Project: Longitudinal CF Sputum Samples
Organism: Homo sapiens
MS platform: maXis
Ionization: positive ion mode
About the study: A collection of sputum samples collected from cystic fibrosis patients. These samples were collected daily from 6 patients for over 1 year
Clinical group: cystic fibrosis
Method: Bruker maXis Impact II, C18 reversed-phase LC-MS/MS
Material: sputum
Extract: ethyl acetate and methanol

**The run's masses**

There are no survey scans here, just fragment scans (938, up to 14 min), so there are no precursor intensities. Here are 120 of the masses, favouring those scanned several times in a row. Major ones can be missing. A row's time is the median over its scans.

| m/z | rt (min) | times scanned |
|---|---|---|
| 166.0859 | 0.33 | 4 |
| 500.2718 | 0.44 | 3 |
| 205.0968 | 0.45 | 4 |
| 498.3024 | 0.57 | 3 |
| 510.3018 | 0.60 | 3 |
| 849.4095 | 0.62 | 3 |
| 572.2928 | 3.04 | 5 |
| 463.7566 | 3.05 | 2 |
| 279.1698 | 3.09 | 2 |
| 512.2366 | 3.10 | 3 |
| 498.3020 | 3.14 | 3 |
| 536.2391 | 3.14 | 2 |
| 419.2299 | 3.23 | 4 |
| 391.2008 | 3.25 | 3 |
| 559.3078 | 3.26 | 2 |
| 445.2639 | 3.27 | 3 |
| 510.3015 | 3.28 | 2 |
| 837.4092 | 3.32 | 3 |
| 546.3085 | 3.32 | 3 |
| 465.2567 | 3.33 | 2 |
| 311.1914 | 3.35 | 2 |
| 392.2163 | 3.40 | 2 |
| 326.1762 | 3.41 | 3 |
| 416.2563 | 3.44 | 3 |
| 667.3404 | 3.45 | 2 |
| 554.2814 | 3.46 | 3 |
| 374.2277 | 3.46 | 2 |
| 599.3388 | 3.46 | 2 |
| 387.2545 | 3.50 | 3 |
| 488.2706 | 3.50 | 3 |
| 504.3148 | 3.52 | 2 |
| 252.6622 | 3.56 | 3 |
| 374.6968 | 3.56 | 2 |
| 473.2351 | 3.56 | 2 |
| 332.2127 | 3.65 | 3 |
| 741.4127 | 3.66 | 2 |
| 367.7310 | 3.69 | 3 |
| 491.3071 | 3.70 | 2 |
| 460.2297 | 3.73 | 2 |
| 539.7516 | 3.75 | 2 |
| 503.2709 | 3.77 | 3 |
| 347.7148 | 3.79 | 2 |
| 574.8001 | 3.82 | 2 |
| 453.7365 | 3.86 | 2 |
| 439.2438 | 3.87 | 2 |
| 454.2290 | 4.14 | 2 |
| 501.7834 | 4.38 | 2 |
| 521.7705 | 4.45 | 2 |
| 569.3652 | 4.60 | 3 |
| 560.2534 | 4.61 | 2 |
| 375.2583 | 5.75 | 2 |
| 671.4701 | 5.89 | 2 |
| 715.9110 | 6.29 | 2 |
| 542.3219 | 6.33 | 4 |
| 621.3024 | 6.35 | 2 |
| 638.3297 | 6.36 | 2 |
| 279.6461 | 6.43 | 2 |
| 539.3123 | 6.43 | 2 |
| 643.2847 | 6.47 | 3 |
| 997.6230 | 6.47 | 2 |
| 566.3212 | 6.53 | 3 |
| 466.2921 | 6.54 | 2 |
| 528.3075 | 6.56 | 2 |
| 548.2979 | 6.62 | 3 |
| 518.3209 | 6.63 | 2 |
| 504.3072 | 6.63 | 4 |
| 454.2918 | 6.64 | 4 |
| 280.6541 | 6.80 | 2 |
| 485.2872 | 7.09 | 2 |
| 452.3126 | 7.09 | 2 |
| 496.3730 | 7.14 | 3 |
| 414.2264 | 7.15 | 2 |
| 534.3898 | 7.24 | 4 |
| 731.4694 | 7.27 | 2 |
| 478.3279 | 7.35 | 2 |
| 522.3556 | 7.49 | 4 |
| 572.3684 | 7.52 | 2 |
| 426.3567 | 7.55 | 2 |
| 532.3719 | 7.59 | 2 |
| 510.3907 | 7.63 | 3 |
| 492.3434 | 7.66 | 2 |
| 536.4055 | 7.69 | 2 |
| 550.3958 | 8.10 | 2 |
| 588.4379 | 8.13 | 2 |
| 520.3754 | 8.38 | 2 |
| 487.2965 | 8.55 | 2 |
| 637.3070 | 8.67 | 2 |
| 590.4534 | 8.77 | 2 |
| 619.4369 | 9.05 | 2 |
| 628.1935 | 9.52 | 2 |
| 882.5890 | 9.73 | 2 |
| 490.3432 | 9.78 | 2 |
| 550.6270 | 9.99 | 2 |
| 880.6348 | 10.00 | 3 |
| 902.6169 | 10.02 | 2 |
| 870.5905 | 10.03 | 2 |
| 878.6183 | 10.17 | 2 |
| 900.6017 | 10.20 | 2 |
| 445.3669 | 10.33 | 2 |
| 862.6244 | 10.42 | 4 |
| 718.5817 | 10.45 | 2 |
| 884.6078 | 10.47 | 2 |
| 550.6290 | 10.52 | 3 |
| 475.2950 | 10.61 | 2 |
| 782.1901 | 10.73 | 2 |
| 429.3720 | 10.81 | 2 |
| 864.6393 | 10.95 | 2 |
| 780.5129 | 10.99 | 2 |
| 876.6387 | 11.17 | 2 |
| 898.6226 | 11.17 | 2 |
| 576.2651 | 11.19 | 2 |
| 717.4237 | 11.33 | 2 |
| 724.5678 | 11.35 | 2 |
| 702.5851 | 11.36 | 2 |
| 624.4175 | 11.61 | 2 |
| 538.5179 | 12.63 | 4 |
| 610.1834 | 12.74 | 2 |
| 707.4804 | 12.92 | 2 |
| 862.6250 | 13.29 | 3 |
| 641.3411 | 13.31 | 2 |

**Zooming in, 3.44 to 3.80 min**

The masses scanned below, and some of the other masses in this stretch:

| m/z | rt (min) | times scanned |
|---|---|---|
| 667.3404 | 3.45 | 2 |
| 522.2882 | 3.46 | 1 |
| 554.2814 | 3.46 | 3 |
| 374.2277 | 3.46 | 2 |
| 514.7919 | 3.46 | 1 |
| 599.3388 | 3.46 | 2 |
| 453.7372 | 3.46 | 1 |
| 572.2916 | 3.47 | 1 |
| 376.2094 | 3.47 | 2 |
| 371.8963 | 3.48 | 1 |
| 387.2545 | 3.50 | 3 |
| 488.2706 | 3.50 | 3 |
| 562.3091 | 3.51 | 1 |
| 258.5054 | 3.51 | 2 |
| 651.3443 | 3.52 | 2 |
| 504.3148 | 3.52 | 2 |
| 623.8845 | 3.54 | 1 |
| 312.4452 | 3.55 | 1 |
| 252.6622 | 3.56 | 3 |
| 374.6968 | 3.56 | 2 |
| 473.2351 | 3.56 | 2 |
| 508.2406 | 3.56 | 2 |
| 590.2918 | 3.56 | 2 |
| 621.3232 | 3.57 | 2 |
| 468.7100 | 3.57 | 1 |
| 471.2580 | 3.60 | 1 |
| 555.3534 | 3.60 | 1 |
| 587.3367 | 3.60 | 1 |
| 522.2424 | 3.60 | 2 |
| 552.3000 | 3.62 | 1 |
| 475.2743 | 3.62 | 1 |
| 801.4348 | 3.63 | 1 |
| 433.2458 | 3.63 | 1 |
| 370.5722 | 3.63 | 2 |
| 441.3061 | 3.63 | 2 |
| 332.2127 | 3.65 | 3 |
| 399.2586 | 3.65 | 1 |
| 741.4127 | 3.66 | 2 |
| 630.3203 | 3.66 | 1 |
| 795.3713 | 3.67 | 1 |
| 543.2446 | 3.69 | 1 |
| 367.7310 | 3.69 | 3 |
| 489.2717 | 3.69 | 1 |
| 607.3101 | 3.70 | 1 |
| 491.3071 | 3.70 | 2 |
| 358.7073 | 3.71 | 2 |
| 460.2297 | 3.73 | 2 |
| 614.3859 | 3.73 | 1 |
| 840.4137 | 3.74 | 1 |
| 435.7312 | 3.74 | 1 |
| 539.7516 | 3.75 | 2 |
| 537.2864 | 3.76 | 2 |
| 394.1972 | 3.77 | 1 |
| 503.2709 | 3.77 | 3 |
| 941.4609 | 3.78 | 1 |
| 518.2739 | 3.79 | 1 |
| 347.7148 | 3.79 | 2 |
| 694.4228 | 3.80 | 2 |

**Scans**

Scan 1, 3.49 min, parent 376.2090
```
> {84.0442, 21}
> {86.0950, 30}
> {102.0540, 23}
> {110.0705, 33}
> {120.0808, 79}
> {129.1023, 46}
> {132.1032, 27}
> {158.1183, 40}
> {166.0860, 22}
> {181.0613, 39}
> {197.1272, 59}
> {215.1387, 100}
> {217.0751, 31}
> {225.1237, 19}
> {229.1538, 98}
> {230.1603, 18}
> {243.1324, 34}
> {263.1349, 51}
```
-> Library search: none. No confident formula. Fragments with one fitting formula: 129.1023 C6H13N2O+, 120.0808 C8H10N+, 110.0705 C5H8N3+, 84.0442 C4H6NO+. Possible markers: 120.0808 (phenylalanine immonium), 110.0705 (histidine immonium), 84.0442 (glutamate or glutamine fragment).

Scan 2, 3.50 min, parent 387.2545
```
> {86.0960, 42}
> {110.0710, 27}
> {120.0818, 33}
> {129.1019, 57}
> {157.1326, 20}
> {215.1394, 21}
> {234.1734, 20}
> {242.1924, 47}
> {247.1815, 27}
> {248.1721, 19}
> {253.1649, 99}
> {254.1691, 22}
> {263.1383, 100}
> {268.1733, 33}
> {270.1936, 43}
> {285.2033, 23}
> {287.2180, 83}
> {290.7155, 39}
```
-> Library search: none. No confident formula. Fragments with one fitting formula: 129.1019 C6H13N2O+, 110.0710 C5H8N3+, 86.0960 C5H12N+. Possible markers: 110.0710 (histidine immonium), 86.0960 (leucine or isoleucine immonium).

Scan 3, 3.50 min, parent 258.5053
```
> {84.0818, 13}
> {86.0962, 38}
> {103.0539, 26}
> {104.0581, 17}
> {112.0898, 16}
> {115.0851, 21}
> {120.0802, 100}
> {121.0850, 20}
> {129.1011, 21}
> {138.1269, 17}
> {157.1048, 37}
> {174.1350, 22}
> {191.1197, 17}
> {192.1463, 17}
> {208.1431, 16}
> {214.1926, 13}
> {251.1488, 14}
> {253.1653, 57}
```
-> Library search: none. No confident formula.

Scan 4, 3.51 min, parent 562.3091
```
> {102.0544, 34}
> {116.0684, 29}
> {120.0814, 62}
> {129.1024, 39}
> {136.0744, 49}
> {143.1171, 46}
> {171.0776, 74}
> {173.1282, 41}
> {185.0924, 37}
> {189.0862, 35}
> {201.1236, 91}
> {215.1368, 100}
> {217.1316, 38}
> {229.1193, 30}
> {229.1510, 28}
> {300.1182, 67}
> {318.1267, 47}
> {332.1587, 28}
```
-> Ion formula probably C24H44N5O10+. Estimated probability 0.72.
Peaks: m/z 102.0544 C4H8NO2+; m/z 120.0814 C8H10N+; m/z 129.1024 C6H13N2O+; m/z 136.0744 C6H8N4+•; m/z 143.1171 C7H15N2O+; m/z 173.1282 C8H17N2O2+; m/z 185.0924 C8H13N2O3+; m/z 189.0862 C7H13N2O4+; m/z 201.1236 C9H17N2O3+; m/z 217.1316 C11H15N5+•; m/z 300.1182 C12H18N3O6+

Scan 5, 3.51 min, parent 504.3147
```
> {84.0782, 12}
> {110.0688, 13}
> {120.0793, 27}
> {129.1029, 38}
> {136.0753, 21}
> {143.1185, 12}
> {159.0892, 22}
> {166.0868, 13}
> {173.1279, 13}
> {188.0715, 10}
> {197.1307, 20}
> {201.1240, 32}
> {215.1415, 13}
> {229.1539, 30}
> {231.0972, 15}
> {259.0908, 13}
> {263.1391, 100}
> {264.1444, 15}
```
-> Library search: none. No confident formula. Fragments with one fitting formula: 173.1279 C8H17N2O2+, 136.0753 C8H10NO+. Possible markers: 136.0753 (tyrosine immonium).

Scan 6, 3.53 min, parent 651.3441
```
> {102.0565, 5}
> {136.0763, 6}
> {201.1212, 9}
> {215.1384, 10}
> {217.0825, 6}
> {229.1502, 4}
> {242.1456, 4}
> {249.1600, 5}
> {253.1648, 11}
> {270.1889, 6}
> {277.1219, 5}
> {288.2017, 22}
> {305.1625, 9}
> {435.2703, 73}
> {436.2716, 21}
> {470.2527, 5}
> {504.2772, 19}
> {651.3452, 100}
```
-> Likely formula C29H46N8O9 ([M+H]+, ion C29H47N8O9+). Estimated probability 0.80.
Peaks: m/z 136.0763 C8H10NO+; m/z 215.1384 C10H19N2O3+; m/z 217.0825 C9H9N6O+; m/z 242.1456 C6H20N5O5+; m/z 249.1600 C14H21N2O2+; m/z 270.1889 C7H24N7O4+; m/z 288.2017 C12H26N5O3+; m/z 504.2772 C20H38N7O8+ (loss of C9H9NO); m/z 651.3452 C29H47N8O9+ precursor

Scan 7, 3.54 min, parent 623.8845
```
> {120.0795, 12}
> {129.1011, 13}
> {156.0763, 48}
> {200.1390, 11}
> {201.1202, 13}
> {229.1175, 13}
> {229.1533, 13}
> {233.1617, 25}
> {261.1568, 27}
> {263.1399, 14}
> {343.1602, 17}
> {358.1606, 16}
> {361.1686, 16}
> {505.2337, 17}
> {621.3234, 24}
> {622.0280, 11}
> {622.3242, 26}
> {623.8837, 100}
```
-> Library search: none. No confident formula. Fragments with one fitting formula: 156.0763 C6H10N3O2+.

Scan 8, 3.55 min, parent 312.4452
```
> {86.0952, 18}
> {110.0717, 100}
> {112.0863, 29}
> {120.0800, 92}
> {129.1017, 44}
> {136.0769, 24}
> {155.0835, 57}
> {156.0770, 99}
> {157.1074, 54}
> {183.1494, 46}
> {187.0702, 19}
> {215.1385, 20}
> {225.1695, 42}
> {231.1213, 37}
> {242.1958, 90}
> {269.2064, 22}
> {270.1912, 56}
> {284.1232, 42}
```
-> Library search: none. No confident formula. Fragments with one fitting formula: 112.0863 C5H10N3+.

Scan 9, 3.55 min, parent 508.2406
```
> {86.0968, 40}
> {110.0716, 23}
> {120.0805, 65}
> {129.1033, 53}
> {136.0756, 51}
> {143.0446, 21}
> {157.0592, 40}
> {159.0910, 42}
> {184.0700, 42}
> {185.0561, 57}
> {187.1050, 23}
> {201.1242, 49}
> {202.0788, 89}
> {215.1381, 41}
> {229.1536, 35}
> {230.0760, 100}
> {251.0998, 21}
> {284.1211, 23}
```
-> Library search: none. No confident formula. Fragments with one fitting formula: 159.0910 C10H11N2+, 143.0446 C5H7N2O3+, 136.0756 C8H10NO+, 120.0805 C8H10N+, 86.0968 C5H12N+. Possible markers: 159.0910 (tryptophan immonium), 136.0756 (tyrosine immonium), 120.0805 (phenylalanine immonium).

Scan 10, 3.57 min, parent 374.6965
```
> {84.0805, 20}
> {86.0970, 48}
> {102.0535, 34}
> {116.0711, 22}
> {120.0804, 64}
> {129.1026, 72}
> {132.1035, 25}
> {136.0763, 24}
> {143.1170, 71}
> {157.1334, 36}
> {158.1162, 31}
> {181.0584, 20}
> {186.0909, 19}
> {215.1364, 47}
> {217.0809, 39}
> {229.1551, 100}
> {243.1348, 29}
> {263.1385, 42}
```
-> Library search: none. No confident formula. Fragments with one fitting formula: 157.1334 C8H17N2O+, 129.1026 C6H13N2O+, 120.0804 C8H10N+, 84.0805 C5H10N+. Possible markers: 120.0804 (phenylalanine immonium), 84.0805 (lysine or pipecolate immonium).

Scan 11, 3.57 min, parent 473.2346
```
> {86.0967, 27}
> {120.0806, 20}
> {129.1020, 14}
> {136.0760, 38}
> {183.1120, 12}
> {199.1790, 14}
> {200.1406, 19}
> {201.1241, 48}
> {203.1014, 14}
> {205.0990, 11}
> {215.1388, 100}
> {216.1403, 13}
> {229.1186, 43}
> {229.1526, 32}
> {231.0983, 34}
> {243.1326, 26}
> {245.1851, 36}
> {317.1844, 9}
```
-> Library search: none. No confident formula. Fragments with one fitting formula: 136.0760 C8H10NO+, 129.1020 C6H13N2O+, 120.0806 C8H10N+, 86.0967 C5H12N+. Possible markers: 136.0760 (tyrosine immonium), 120.0806 (phenylalanine immonium), 86.0967 (leucine or isoleucine immonium).

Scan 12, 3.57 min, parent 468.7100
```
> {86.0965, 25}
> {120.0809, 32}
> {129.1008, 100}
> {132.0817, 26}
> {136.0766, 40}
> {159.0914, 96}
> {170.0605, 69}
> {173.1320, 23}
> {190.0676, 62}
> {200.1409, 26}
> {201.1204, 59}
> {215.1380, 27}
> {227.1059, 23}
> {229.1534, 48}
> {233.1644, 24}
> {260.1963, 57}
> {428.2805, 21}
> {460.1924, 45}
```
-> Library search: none. No confident formula. Fragments with one fitting formula: 173.1320 C13H17+, 159.0914 C10H11N2+, 120.0809 C8H10N+, 86.0965 C5H12N+. Possible markers: 159.0914 (tryptophan immonium), 120.0809 (phenylalanine immonium), 86.0965 (leucine or isoleucine immonium).

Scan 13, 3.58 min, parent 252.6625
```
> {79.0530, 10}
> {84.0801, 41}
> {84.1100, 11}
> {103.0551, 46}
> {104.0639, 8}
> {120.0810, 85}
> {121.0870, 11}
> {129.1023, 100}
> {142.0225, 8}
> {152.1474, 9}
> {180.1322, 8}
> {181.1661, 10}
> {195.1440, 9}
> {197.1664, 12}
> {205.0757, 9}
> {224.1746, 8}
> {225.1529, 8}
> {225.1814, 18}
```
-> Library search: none. No confident formula.

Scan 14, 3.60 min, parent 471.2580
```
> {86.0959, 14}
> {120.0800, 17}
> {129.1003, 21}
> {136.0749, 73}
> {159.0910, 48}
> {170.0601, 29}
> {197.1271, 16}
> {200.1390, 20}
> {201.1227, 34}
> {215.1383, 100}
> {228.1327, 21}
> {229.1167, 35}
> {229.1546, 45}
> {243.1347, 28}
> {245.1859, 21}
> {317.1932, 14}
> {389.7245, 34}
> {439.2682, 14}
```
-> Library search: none. No confident formula. Fragments with one fitting formula: 159.0910 C10H11N2+, 120.0800 C8H10N+, 86.0959 C5H12N+. Possible markers: 159.0910 (tryptophan immonium), 120.0800 (phenylalanine immonium).

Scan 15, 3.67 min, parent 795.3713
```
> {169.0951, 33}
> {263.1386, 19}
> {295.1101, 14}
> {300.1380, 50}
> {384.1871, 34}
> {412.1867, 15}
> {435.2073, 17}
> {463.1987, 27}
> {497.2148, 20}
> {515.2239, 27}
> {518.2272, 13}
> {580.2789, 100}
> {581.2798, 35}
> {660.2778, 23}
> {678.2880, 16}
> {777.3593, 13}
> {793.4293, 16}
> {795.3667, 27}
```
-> Ion formula probably C35H55N8O11S+. Estimated probability 0.51.
Peaks: m/z 384.1871 C16H26N5O6+; m/z 518.2272 C21H36N5O8S+; m/z 660.2778 C30H42N7O8S+ (loss of C5H13NO3); m/z 678.2880 C30H44N7O9S+ (loss of C5H11NO2); m/z 777.3593 C35H53N8O10S+ (loss of H2O); m/z 795.3667 C35H55N8O11S+ precursor

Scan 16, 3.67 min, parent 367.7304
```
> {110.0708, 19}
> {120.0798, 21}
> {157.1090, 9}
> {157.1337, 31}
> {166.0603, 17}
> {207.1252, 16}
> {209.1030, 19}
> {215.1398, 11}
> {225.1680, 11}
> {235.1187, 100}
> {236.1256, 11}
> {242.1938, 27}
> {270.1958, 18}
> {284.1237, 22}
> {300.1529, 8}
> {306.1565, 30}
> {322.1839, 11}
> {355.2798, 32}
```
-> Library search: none. No confident formula. Fragments with one fitting formula: 157.1337 C8H17N2O+, 110.0708 C5H8N3+. Possible markers: 110.0708 (histidine immonium).

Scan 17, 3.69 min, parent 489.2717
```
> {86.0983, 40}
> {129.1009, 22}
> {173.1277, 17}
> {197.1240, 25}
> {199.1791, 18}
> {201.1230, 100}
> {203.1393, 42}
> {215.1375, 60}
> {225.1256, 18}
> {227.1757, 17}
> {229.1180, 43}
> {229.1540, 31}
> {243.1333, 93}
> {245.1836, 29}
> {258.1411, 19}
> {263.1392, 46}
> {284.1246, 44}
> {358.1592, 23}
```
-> Ion formula probably C21H38N5O8+. The selected precursor is its M+1 isotope peak. Estimated probability 0.56.

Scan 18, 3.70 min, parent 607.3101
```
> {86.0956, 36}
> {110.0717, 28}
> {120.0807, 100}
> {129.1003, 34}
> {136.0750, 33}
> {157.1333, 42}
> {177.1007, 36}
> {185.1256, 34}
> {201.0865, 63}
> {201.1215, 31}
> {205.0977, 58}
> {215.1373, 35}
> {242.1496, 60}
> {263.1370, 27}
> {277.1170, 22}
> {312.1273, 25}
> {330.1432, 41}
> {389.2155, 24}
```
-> Ion formula probably C28H43N6O9+. This scan alone may not settle the call. Estimated probability 0.64.
Peaks: m/z 86.0956 C5H12N+; m/z 110.0717 C5H8N3+; m/z 120.0807 C8H10N+; m/z 136.0750 C8H10NO+; m/z 157.1333 C8H17N2O+; m/z 177.1007 C8H11N5+•; m/z 201.0865 C8H13N2O4+; m/z 242.1496 C11H20N3O3+; m/z 263.1370 C12H17N5O2+•; m/z 277.1170 C14H17N2O4+; m/z 312.1273 C11H22NO9+; m/z 330.1432 C17H20N3O4+; m/z 389.2155 C19H33O8+

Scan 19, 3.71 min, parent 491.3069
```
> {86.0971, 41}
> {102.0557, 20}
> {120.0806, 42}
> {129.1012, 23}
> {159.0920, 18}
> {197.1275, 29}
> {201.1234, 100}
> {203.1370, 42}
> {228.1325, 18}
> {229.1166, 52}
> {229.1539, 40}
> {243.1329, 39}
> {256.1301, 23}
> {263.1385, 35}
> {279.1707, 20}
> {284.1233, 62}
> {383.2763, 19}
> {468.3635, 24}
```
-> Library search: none. No confident formula. Fragments with one fitting formula: 120.0806 C8H10N+. Possible markers: 120.0806 (phenylalanine immonium).

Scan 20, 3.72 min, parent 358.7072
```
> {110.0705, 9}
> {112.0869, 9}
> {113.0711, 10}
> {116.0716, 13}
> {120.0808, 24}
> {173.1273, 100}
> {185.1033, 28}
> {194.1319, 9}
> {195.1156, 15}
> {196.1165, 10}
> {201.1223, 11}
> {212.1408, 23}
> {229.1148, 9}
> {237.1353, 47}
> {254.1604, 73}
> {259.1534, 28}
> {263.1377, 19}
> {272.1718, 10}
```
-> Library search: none. No confident formula. Fragments with one fitting formula: 120.0808 C8H10N+, 113.0711 C5H9N2O+, 112.0869 C5H10N3+, 110.0705 C5H8N3+. Possible markers: 120.0808 (phenylalanine immonium).

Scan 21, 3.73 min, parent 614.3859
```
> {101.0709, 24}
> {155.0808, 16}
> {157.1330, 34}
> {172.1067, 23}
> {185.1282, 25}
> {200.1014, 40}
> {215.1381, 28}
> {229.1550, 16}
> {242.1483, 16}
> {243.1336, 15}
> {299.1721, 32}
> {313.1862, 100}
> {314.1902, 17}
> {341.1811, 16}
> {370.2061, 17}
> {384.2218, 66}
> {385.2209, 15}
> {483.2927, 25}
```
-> [M+H]+ of C28H51N7O8; a weak lead is CCC(C)C(NC(=O)C(NC(=O)C(C)NC(=O)C(C)N)C(C)C)C(=O)NC(CCC(N)=O)C(=O)NC(CC(C)C)C(=O)O or something close to it. Estimated probability 0.51. Likely class: Carboxylic acids and derivatives.
Peaks: m/z 101.0709 C4H9N2O+; m/z 155.0808 C7H11N2O2+; m/z 157.1330 C8H17N2O+; m/z 185.1282 C9H17N2O2+; m/z 200.1014 C6H12N6O2+•; m/z 215.1381 C10H19N2O3+; m/z 229.1550 C11H21N2O3+; m/z 242.1483 C9H18N6O2+•; m/z 243.1336 C11H19N2O4+; m/z 299.1721 C15H25NO5+•; m/z 341.1811 C15H25N4O5+; m/z 384.2218 C17H30N5O5+; m/z 385.2209 C20H33O7+

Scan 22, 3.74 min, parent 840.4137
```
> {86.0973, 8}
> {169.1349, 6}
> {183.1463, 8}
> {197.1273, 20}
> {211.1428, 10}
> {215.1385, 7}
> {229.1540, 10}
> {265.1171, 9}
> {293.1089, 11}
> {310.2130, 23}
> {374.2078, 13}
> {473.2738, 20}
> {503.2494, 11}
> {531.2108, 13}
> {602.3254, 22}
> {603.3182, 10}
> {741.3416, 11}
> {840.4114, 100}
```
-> Ion formula probably C41H58N7O12+. Estimated probability 0.68.
Peaks: m/z 197.1273 C10H17N2O2+; m/z 211.1428 C11H19N2O2+; m/z 215.1385 C10H19N2O3+; m/z 229.1540 C11H21N2O3+; m/z 265.1171 C13H17N2O4+; m/z 293.1089 C9H17N4O7+; m/z 531.2108 C30H31N2O7+; m/z 741.3416 C36H49N6O11+ (loss of C5H9NO); m/z 840.4114 C41H58N7O12+ precursor

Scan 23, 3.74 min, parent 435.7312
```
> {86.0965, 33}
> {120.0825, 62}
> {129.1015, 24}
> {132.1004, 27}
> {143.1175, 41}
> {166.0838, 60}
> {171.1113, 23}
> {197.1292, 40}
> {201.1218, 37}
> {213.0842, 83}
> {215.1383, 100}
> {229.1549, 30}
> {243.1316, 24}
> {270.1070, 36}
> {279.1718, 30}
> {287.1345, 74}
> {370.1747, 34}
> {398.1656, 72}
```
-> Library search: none. No confident formula. Fragments with one fitting formula: 143.1175 C7H15N2O+, 86.0965 C5H12N+. Possible markers: 86.0965 (leucine or isoleucine immonium).

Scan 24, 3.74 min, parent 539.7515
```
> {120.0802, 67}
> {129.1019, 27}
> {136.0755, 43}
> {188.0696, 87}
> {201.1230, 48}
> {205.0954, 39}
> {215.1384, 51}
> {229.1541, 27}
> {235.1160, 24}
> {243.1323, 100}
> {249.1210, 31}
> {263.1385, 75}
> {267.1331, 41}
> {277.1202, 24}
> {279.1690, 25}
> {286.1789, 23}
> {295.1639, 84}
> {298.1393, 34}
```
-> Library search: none. No confident formula. Fragments with one fitting formula: 136.0755 C8H10NO+, 129.1019 C6H13N2O+, 120.0802 C8H10N+. Possible markers: 136.0755 (tyrosine immonium), 120.0802 (phenylalanine immonium).

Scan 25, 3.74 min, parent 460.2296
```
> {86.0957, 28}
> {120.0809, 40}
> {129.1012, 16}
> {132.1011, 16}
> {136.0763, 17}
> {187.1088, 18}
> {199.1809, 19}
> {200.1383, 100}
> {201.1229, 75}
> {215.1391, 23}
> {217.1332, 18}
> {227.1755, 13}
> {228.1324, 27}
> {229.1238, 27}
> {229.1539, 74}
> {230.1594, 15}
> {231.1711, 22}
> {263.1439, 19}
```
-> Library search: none. No confident formula. Fragments with one fitting formula: 120.0809 C8H10N+, 86.0957 C5H12N+. Possible markers: 120.0809 (phenylalanine immonium), 86.0957 (leucine or isoleucine immonium).

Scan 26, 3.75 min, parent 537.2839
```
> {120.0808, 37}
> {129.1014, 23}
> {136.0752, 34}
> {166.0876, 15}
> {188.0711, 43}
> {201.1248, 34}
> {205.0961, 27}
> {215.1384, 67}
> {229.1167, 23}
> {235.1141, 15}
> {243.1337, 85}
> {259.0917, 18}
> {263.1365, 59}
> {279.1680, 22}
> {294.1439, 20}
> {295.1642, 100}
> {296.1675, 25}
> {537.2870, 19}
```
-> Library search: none. No confident formula. Fragments with one fitting formula: 136.0752 C8H10NO+, 120.0808 C8H10N+. Possible markers: 136.0752 (tyrosine immonium), 120.0808 (phenylalanine immonium).

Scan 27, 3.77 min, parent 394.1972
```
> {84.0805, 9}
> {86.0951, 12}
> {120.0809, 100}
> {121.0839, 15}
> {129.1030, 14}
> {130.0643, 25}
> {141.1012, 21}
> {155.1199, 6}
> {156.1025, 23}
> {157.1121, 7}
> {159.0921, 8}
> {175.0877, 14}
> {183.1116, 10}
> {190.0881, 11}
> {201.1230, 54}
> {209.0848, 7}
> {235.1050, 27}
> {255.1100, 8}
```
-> [M+H]+ of C19H27N3O6; a weak lead is Leu-Phe-Asp, CC(C)CC(N)C(=O)NC(Cc1ccccc1)C(=O)NC(CC(=O)O)C(=O)O or something close to it. Estimated probability 0.52.
Peaks: m/z 84.0805 C5H10N+; m/z 120.0809 C8H10N+; m/z 130.0643 C9H8N+; m/z 141.1012 C7H13N2O+; m/z 156.1025 C8H14NO2+; m/z 159.0921 C10H11N2+; m/z 183.1116 C9H15N2O2+; m/z 201.1230 C9H17N2O3+ (loss of C10H11NO3)

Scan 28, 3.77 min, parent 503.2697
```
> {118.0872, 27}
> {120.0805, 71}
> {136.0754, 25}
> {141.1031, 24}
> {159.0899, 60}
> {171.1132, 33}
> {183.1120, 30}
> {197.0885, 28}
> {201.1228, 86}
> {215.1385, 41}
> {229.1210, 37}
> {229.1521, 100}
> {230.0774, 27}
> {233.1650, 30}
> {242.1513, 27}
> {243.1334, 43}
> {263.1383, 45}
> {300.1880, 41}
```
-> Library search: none. No confident formula. Fragments with one fitting formula: 136.0754 C8H10NO+, 120.0805 C8H10N+. Possible markers: 136.0754 (tyrosine immonium), 120.0805 (phenylalanine immonium).

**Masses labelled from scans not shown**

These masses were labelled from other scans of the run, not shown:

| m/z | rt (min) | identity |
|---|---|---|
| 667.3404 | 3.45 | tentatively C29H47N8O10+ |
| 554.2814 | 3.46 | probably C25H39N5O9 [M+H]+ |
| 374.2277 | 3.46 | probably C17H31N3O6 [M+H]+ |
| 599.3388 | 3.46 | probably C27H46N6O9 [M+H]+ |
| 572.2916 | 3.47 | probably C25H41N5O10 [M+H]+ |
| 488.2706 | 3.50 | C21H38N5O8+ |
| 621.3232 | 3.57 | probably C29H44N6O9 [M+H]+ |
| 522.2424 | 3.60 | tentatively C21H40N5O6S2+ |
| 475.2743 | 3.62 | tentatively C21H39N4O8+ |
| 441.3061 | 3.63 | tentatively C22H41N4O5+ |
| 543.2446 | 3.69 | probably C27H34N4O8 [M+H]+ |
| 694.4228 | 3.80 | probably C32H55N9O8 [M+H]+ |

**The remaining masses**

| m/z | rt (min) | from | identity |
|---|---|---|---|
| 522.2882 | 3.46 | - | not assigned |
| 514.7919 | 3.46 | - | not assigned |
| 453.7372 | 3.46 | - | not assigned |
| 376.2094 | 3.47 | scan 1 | not assigned |
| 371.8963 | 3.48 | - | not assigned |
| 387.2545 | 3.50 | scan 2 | not assigned |
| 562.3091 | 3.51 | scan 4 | tentatively C24H44N5O10+ |
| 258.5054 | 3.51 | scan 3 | not assigned |
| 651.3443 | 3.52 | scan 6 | probably C29H46N8O9 [M+H]+ |
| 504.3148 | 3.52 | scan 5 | not assigned |
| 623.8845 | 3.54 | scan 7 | not assigned |
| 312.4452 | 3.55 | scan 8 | not assigned |
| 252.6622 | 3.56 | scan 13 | not assigned |
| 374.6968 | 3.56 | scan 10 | not assigned |
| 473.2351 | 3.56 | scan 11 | not assigned |
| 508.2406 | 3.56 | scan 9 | not assigned |
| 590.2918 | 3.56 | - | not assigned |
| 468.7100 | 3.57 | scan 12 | not assigned |
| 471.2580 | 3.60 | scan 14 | not assigned |
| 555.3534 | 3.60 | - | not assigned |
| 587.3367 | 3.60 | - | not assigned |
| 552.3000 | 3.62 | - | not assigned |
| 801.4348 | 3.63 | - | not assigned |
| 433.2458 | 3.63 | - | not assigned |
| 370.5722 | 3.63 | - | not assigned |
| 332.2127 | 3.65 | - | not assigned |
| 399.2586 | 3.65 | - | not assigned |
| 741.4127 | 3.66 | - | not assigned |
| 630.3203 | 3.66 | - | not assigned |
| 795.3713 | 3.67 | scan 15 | tentatively C35H55N8O11S+ |
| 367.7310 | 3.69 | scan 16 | not assigned |
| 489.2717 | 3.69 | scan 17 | perhaps an isotope peak of C21H38N5O8+ |
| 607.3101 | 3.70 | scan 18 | tentatively C28H43N6O9+ |
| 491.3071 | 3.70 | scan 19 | not assigned |
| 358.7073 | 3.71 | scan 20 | not assigned |
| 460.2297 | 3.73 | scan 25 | not assigned |
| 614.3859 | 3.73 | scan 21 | tentatively CCC(C)C(NC(=O)C(NC(=O)C(C)NC(=O)C(C)N)C(C)C)C(=O)NC(CCC(N)=O)C(=O)NC(CC(C)C)C(=O)O or an isomer, C28H51N7O8 [M+H]+ |
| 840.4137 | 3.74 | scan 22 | tentatively C41H58N7O12+ |
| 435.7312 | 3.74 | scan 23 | not assigned |
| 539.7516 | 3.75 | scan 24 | not assigned |
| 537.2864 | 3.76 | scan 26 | not assigned |
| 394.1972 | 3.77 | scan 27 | tentatively Leu-Phe-Asp or an isomer, C19H27N3O6 [M+H]+ |
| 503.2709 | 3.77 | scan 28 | not assigned |
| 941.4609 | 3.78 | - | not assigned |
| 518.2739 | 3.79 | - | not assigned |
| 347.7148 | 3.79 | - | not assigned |